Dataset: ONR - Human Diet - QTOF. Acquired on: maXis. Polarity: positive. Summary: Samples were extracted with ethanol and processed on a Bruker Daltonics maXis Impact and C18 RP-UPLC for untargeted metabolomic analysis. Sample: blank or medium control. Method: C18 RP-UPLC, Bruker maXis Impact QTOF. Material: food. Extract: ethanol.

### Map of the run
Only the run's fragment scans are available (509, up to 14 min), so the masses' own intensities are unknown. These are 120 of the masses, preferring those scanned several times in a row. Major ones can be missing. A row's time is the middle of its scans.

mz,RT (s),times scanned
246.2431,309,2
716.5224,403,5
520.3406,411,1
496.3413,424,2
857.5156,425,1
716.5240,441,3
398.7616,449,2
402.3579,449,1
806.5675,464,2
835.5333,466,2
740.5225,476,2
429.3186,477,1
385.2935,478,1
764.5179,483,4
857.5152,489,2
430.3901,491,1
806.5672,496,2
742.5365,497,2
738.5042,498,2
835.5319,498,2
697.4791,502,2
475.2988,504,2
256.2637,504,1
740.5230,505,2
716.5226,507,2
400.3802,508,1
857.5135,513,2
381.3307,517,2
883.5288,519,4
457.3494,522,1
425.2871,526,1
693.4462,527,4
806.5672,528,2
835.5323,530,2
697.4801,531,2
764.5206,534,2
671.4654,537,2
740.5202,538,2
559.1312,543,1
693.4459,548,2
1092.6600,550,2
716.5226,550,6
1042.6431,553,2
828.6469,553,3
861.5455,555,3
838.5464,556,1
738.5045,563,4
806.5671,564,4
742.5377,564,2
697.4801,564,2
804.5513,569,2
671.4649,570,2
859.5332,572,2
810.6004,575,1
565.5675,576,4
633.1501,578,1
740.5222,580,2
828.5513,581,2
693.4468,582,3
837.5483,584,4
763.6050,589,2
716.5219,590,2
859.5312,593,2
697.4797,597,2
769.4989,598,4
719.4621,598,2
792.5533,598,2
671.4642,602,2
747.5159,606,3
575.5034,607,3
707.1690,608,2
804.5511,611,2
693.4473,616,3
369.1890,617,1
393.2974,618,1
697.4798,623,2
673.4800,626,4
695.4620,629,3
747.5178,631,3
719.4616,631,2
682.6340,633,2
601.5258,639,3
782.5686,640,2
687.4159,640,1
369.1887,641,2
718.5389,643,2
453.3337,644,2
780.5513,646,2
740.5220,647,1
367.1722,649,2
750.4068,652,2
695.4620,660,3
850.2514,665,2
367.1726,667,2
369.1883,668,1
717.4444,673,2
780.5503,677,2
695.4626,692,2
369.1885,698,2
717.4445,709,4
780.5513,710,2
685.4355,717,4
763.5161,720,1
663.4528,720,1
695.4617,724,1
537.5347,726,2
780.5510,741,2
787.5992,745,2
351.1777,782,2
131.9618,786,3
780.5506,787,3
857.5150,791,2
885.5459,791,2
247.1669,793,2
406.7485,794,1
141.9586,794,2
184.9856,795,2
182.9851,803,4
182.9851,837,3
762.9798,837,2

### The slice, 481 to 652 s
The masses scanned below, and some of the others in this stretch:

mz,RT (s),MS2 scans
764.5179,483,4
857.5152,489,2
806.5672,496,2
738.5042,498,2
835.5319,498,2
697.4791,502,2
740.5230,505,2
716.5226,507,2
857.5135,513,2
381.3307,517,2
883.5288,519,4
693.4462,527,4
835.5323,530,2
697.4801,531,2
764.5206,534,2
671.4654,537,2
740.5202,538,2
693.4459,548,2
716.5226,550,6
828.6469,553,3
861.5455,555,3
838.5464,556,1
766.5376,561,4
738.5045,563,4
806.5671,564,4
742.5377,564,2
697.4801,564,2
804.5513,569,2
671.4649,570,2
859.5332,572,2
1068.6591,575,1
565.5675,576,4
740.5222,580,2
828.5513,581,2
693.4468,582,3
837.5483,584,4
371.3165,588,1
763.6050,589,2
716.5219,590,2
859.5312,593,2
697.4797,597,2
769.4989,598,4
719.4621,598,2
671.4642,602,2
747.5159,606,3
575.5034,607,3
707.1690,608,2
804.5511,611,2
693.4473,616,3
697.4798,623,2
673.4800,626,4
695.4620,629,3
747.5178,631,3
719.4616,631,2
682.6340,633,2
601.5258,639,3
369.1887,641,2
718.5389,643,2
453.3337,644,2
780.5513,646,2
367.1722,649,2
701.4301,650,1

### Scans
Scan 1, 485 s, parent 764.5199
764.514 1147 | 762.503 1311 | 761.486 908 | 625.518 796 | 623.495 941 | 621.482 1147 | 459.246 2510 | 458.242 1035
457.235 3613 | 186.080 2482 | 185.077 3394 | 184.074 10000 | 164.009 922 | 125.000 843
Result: The ion is best explained as C43H75NO8P+.
Peak assignments: 125.000: C2H6O4P+; 184.074: C5H15NO4P+; 457.235: C23H38O7P+; 458.242: C23H39O7P+•; 625.518: C41H69O4+ (loss of C2H6NO4P); 764.514: precursor

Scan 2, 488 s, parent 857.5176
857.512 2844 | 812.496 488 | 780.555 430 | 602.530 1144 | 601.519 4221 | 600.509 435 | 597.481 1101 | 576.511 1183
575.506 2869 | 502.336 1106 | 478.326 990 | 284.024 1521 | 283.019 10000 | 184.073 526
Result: C43H79NaO13P+; most likely C43H79O13P as [M+Na]+. No structure assigned. Class: Glycerophospholipids.
Peak assignments: 283.019: C6H13NaO9P+; 575.506: C37H67O4+; 857.512: precursor

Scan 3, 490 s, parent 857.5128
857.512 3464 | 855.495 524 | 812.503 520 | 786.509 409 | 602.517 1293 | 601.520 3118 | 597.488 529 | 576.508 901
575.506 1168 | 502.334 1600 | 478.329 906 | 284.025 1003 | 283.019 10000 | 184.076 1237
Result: C43H79NaO13P+; most likely C43H79O13P as [M+Na]+. No structure assigned. Class: Glycerophospholipids.
Peak assignments: 283.019: C6H13NaO9P+; 575.506: C37H67O4+; 597.488: C39H65O4+; 601.520: C39H69O4+; 857.512: precursor

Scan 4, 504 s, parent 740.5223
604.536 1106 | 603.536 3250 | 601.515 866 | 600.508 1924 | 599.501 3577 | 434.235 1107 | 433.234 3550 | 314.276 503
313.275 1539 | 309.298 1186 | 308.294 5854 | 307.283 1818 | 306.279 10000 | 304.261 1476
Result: phosphatidylethanolamine; PE 36:4; C41H74NO8P; [M+H]+.
Peak assignments: 306.279: C20H36NO+; 308.294: C20H38NO+; 313.275: C19H37O3+; 433.234: C21H38O7P+; 599.501: C39H67O4+ (loss of C2H8NO4P); 603.536: C39H71O4+ (loss of C2H4NO4P)

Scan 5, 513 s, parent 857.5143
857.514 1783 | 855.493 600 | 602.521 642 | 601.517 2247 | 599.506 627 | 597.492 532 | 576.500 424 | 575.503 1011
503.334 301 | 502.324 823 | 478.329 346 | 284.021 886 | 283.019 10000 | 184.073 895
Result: C43H79NaO13P+; most likely C43H79O13P as [M+Na]+. No structure assigned. Class: Glycerophospholipids.
Peak assignments: 283.019: C6H13NaO9P+; 857.514: precursor

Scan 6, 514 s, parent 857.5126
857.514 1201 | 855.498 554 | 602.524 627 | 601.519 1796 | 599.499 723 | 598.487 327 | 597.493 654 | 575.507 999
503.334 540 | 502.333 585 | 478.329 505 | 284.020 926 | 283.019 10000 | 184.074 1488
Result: C43H79NaO13P+; most likely C43H79O13P as [M+Na]+. No structure assigned. Class: Glycerophospholipids.
Peak assignments: 283.019: C6H13NaO9P+; 599.499: C37H68NaO4+; 857.514: precursor

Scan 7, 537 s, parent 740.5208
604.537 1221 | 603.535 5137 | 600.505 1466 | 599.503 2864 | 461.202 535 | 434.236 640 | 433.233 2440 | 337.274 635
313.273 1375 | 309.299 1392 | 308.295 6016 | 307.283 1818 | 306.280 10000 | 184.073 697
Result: Composition C41H75NO8P+; not identified further. Class: Glycerophospholipids.
Peak assignments: 184.073: C5H15NO4P+; 306.280: C20H36NO+; 308.295: C20H38NO+; 313.273: C19H37O3+; 337.274: C21H37O3+; 599.503: C39H67O4+ (loss of C2H8NO4P); 603.535: C39H71O4+ (loss of C2H4NO4P)

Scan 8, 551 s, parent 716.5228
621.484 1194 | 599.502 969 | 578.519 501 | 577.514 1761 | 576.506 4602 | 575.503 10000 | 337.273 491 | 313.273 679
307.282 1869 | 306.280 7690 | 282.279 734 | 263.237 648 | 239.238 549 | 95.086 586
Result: PE 34:2, C39H74NO8P, [M+H]+; phosphatidylethanolamine by its class-specific fragments.
Peak assignments: 95.086: C7H11+; 239.238: C16H31O+; 263.237: C18H31O+; 282.279: C18H36NO+; 306.280: C20H36NO+; 313.273: C19H37O3+; 337.273: C21H37O3+; 575.503: C37H67O4+ (loss of C2H8NO4P); 621.484: C34H70O7P+ (loss of C5H5NO)

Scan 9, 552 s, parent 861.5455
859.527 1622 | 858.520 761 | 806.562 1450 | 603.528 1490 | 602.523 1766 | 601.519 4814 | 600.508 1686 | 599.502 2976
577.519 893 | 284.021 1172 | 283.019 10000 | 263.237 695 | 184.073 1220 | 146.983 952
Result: Best ion formula, uncertain: C45H82O13P+. Another ion of the same compound would help confirm this.

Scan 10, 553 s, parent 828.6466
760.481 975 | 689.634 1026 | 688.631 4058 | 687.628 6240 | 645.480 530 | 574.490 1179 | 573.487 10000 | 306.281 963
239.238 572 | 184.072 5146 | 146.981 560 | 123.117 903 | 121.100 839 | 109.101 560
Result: Mass differences fit C2H8NO4P to 687.628. Formula: undetermined. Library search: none.

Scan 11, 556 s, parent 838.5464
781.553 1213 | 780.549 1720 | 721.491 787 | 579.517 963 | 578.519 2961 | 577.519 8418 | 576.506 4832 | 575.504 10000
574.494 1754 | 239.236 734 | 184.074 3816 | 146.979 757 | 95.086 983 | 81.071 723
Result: Tentatively the lipid PC 36:4;O2 (C44H80NO10P, [M+Na]+). The selected precursor is its M+2 isotope peak.

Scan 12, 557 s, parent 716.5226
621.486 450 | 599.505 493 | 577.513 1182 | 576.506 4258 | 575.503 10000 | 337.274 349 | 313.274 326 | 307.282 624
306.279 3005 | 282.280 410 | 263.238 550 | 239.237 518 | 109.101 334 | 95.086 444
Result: PE 34:2, C39H74NO8P, [M+H]+; phosphatidylethanolamine by its class-specific fragments.
Peak assignments: 95.086: C7H11+; 239.237: C16H31O+; 263.238: C18H31O+; 282.280: C18H36NO+; 306.279: C20H36NO+; 575.503: C37H67O4+ (loss of C2H8NO4P); 621.486: C34H70O7P+ (loss of C5H5NO)

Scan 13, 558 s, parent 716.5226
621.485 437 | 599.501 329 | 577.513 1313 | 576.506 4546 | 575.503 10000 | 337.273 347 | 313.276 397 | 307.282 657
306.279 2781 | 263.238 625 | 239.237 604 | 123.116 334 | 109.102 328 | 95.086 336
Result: Fragments are those of a phosphatidylethanolamine. Mass fits PE 34:2, C39H74NO8P, as [M+H]+.
Peak assignments: 239.237: C16H31O+; 263.238: C18H31O+; 306.279: C20H36NO+; 575.503: C37H67O4+ (loss of C2H8NO4P); 621.485: C34H70O7P+ (loss of C5H5NO)

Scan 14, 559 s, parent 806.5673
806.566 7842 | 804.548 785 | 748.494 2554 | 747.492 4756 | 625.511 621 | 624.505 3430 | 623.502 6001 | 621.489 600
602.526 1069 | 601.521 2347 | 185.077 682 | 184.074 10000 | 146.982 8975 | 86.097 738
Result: C46H81NO8P+; most likely C46H80NO8P as [M+H]+. No structure assigned. Class: Glycerophospholipids.
Peak assignments: 86.097: C5H12N+; 184.074: C5H15NO4P+; 601.521: C39H69O4+; 621.489: C41H65O4+; 748.494: C42H71NO8P+ (loss of C4H10); 806.566: precursor

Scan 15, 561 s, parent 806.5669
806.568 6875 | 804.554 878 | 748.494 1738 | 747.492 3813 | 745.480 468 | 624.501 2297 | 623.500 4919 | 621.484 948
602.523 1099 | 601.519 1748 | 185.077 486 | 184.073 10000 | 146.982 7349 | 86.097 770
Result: C46H81NO8P+; most likely C46H80NO8P as [M+H]+. No structure assigned. Class: Glycerophospholipids.
Peak assignments: 86.097: C5H12N+; 184.073: C5H15NO4P+; 601.519: C39H69O4+; 621.484: C34H70O7P+ (loss of C12H11NO); 623.500: C34H72O7P+ (loss of C12H9NO); 806.568: precursor

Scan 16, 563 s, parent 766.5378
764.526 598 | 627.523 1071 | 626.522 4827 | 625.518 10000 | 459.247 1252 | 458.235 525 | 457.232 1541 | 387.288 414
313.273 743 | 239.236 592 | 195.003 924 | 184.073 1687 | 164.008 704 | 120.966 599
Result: Composition C43H77NO8P+; not identified further. Class: Glycerophospholipids.
Peak assignments: 184.073: C5H15NO4P+; 239.236: C16H31O+; 313.273: C19H37O3+; 625.518: C41H69O4+ (loss of C2H8NO4P)

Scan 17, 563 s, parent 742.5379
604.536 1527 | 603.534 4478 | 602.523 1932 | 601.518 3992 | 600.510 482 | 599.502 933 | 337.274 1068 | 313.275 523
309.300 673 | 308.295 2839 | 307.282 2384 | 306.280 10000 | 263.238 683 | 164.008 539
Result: [M+H]+ of PE 36:3, C41H76NO8P (rule-based lipid annotation).
Peak assignments: 263.238: C18H31O+; 306.280: C20H36NO+; 308.295: C20H38NO+; 313.275: C19H37O3+; 337.274: C21H37O3+; 599.502: C39H67O4+; 600.510: C35H71NO4P+ (loss of C6H6O4); 601.518: C39H69O4+ (loss of C2H8NO4P); 603.534: C39H71O4+ (loss of C2H6NO4P)

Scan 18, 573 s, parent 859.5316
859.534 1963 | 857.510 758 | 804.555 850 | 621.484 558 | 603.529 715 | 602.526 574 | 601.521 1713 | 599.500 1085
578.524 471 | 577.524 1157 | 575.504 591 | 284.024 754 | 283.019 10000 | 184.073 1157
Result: C43H81NaO13P+; most likely C43H81O13P as [M+Na]+. No structure assigned. Class: Glycerophospholipids.
Peak assignments: 283.019: C6H13NaO9P+; 599.500: C37H68NaO4+; 601.521: C39H69O4+; 621.484: C34H70O7P+; 859.534: precursor

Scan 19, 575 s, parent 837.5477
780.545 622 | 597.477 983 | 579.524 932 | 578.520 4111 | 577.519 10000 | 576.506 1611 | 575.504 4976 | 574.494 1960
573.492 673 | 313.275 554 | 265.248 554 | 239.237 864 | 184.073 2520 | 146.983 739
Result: C43H82O13P+; most likely C43H81O13P as [M+H]+. No structure assigned. Class: Glycerophospholipids.
Peak assignments: 239.237: C16H31O+; 313.275: C19H37O3+; 574.494: C37H66O4+•; 575.504: C37H67O4+; 577.519: C37H69O4+

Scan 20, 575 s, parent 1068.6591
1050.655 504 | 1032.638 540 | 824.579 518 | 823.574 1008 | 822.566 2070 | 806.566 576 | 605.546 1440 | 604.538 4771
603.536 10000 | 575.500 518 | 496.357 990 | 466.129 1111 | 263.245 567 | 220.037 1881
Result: C53H99NO18P+; most likely C53H98NO18P as [M+H]+. No structure assigned.
Peak assignments: 220.037: C7H11NO5P+; 466.129: C28H20NO6+; 603.536: C39H71O4+; 806.566: C42H80NO13+; 822.566: C50H78O9+•; 823.574: C50H79O9+; 824.579: C46H83NO9P+; 1032.638: C53H95NO16P+ (loss of 2 H2O)
Ranked candidates for C53H98NO18P [M+H]+: CCCCCCCCC=CCCCCCCCC(=O)OCC(COP(=O)(O)OCCNCC1(O)OCC(O)C(OC2OC(CO)C(O)C(O)C2O)C1O)OC(=O)CCCCCCCC=CCCCCCCCC (in silico) (0.13); other (0.87)

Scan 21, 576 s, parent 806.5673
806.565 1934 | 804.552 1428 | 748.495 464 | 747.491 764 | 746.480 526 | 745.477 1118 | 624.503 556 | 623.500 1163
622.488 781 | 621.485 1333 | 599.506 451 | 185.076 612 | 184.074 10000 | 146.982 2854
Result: C46H81NO8P+; most likely C46H80NO8P as [M+H]+. No structure assigned. Class: Glycerophospholipids.
Peak assignments: 184.074: C5H15NO4P+; 599.506: C39H67O4+; 621.485: C34H70O7P+ (loss of C12H11NO); 623.500: C34H72O7P+ (loss of C12H9NO); 806.565: precursor

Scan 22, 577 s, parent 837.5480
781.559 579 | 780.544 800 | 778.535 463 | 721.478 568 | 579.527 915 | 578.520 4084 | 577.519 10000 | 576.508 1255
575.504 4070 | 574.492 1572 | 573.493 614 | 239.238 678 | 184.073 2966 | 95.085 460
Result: C43H82O13P+; most likely C43H81O13P as [M+H]+. No structure assigned. Class: Glycerophospholipids.
Peak assignments: 95.085: C7H11+; 239.238: C16H31O+; 575.504: C37H67O4+; 577.519: C37H69O4+; 721.478: C41H70O8P+; 781.559: C41H82O11P+ (loss of C2O2)

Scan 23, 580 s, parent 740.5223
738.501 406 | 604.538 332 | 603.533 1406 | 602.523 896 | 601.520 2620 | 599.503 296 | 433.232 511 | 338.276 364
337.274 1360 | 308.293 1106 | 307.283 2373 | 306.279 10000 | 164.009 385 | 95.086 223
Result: Composition C41H75NO8P+; not identified further. Class: Glycerophospholipids.
Peak assignments: 306.279: C20H36NO+; 337.274: C21H37O3+; 601.520: C39H69O4+ (loss of C2H6NO4P); 603.533: C39H71O4+ (loss of C2H4NO4P)

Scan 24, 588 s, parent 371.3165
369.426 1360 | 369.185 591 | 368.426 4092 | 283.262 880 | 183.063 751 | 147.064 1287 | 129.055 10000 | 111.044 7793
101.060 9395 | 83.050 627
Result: Tentatively Di(2-ethylhexyl) adipate, CCCCC(CC)COC(=O)CCCCC(=O)OCC(CC)CCCC (C22H42O4, [M+H]+). Class: Fatty Acyls.
Peak assignments: 83.050: C5H7O+; 101.060: C5H9O2+; 111.044: C6H7O2+; 129.055: C6H9O3+
Ranked candidates for C22H42O4 [M+H]+: Di(2-ethylhexyl) adipate, CCCCC(CC)COC(=O)CCCCC(=O)OCC(CC)CCCC (0.55); Dioctyl adipate, CCCCCCCCOC(=O)CCCCC(=O)OCCCCCCCC (0.10); other (0.35)

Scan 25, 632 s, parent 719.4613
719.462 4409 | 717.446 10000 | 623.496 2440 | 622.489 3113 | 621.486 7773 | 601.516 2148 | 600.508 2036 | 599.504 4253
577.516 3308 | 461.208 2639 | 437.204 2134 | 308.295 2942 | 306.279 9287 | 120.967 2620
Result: Best ion formula, uncertain: C39H69NaO8P+.

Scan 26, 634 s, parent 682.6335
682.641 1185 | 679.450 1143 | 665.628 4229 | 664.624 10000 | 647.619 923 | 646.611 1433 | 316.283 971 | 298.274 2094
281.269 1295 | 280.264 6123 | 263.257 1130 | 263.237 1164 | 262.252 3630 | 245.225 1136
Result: C42H84NO5+; most likely C42H83NO5 as [M+H]+. No structure assigned. A better scan would help confirm this.
Peak assignments: 262.252: C18H32N+; 263.237: C18H31O+; 280.264: C18H34NO+; 298.274: C18H36NO2+; 646.611: C42H80NO3+ (loss of 2 H2O); 664.624: C42H82NO4+ (loss of H2O); 682.641: precursor

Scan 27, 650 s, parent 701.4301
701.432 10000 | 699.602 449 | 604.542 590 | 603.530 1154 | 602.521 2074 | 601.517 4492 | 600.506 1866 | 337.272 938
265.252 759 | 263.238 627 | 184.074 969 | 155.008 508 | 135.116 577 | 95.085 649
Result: Formula: undetermined. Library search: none.

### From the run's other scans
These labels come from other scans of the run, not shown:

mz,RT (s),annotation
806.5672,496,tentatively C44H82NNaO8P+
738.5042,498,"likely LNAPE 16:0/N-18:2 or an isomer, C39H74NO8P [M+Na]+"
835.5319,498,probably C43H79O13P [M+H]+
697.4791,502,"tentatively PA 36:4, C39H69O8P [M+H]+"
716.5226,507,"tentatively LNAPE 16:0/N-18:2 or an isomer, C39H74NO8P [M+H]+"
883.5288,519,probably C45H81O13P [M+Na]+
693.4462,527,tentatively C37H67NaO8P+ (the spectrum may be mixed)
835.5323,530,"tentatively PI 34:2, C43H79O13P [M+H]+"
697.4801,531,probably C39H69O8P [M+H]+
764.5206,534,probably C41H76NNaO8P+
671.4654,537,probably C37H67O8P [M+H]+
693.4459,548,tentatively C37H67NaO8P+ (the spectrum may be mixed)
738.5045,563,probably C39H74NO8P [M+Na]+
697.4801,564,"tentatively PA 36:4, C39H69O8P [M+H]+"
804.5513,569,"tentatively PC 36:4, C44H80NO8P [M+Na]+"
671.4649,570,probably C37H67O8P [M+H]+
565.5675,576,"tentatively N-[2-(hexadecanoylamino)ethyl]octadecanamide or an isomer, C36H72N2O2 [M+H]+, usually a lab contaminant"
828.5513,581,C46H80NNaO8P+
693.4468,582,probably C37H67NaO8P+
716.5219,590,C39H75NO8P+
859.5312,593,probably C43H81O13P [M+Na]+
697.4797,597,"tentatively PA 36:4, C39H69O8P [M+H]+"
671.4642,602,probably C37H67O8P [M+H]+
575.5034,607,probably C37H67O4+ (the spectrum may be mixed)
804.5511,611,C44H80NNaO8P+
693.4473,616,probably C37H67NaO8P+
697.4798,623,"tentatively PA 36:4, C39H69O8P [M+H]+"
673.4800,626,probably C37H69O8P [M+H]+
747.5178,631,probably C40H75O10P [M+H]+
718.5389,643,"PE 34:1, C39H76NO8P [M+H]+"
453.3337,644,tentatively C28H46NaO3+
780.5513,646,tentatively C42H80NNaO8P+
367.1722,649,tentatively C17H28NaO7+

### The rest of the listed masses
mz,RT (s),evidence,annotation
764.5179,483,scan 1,C43H75NO8P+
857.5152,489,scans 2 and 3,probably C43H79O13P [M+Na]+
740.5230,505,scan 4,"PE 36:4, C41H74NO8P [M+H]+"
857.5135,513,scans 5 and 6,probably C43H79O13P [M+Na]+
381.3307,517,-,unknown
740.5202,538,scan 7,C41H75NO8P+
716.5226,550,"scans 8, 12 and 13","PE 34:2, C39H74NO8P [M+H]+"
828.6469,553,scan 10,unknown
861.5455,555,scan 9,tentatively C45H82O13P+
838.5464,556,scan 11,perhaps an isotope peak of C44H80NNaO10P+
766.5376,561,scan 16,C43H77NO8P+
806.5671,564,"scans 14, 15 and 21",probably C46H80NO8P [M+H]+
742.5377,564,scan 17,"PE 36:3, C41H76NO8P [M+H]+"
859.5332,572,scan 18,probably C43H81O13P [M+Na]+
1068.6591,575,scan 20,probably C53H98NO18P [M+H]+
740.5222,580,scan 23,C41H75NO8P+
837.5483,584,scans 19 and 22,probably C43H81O13P [M+H]+
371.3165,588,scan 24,"tentatively Di(2-ethylhexyl) adipate, C22H42O4 [M+H]+, usually a lab contaminant"
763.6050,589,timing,"probably [2M+Na]+ of the molecule that gives 371.3165 (tentatively Di(2-ethylhexyl) adipate), usually a lab contaminant"
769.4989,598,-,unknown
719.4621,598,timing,probably [M+Na]+ of the molecule that gives 697.4797 (tentatively PA 36:4)
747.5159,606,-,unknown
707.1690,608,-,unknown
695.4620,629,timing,probably [M+Na]+ of the molecule that gives 673.4800 (C37H69O8P)
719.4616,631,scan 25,tentatively C39H69NaO8P+
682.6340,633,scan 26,probably C42H83NO5 [M+H]+
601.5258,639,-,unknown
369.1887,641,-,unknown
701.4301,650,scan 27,unknown

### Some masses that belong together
- At 588 s, 2 masses probably come from one molecule, tentatively Di(2-ethylhexyl) adipate (C22H42O4), usually a lab contaminant: 371.3165 [M+H]+ and 763.6050 [2M+Na]+.
- At 597 s, 2 masses probably come from one molecule, tentatively PA 36:4 (C39H69O8P): 697.4797 [M+H]+ and 719.4621 [M+Na]+.
- At 626 s, 2 masses probably come from one molecule, C37H69O8P: 673.4800 [M+H]+ and 695.4620 [M+Na]+.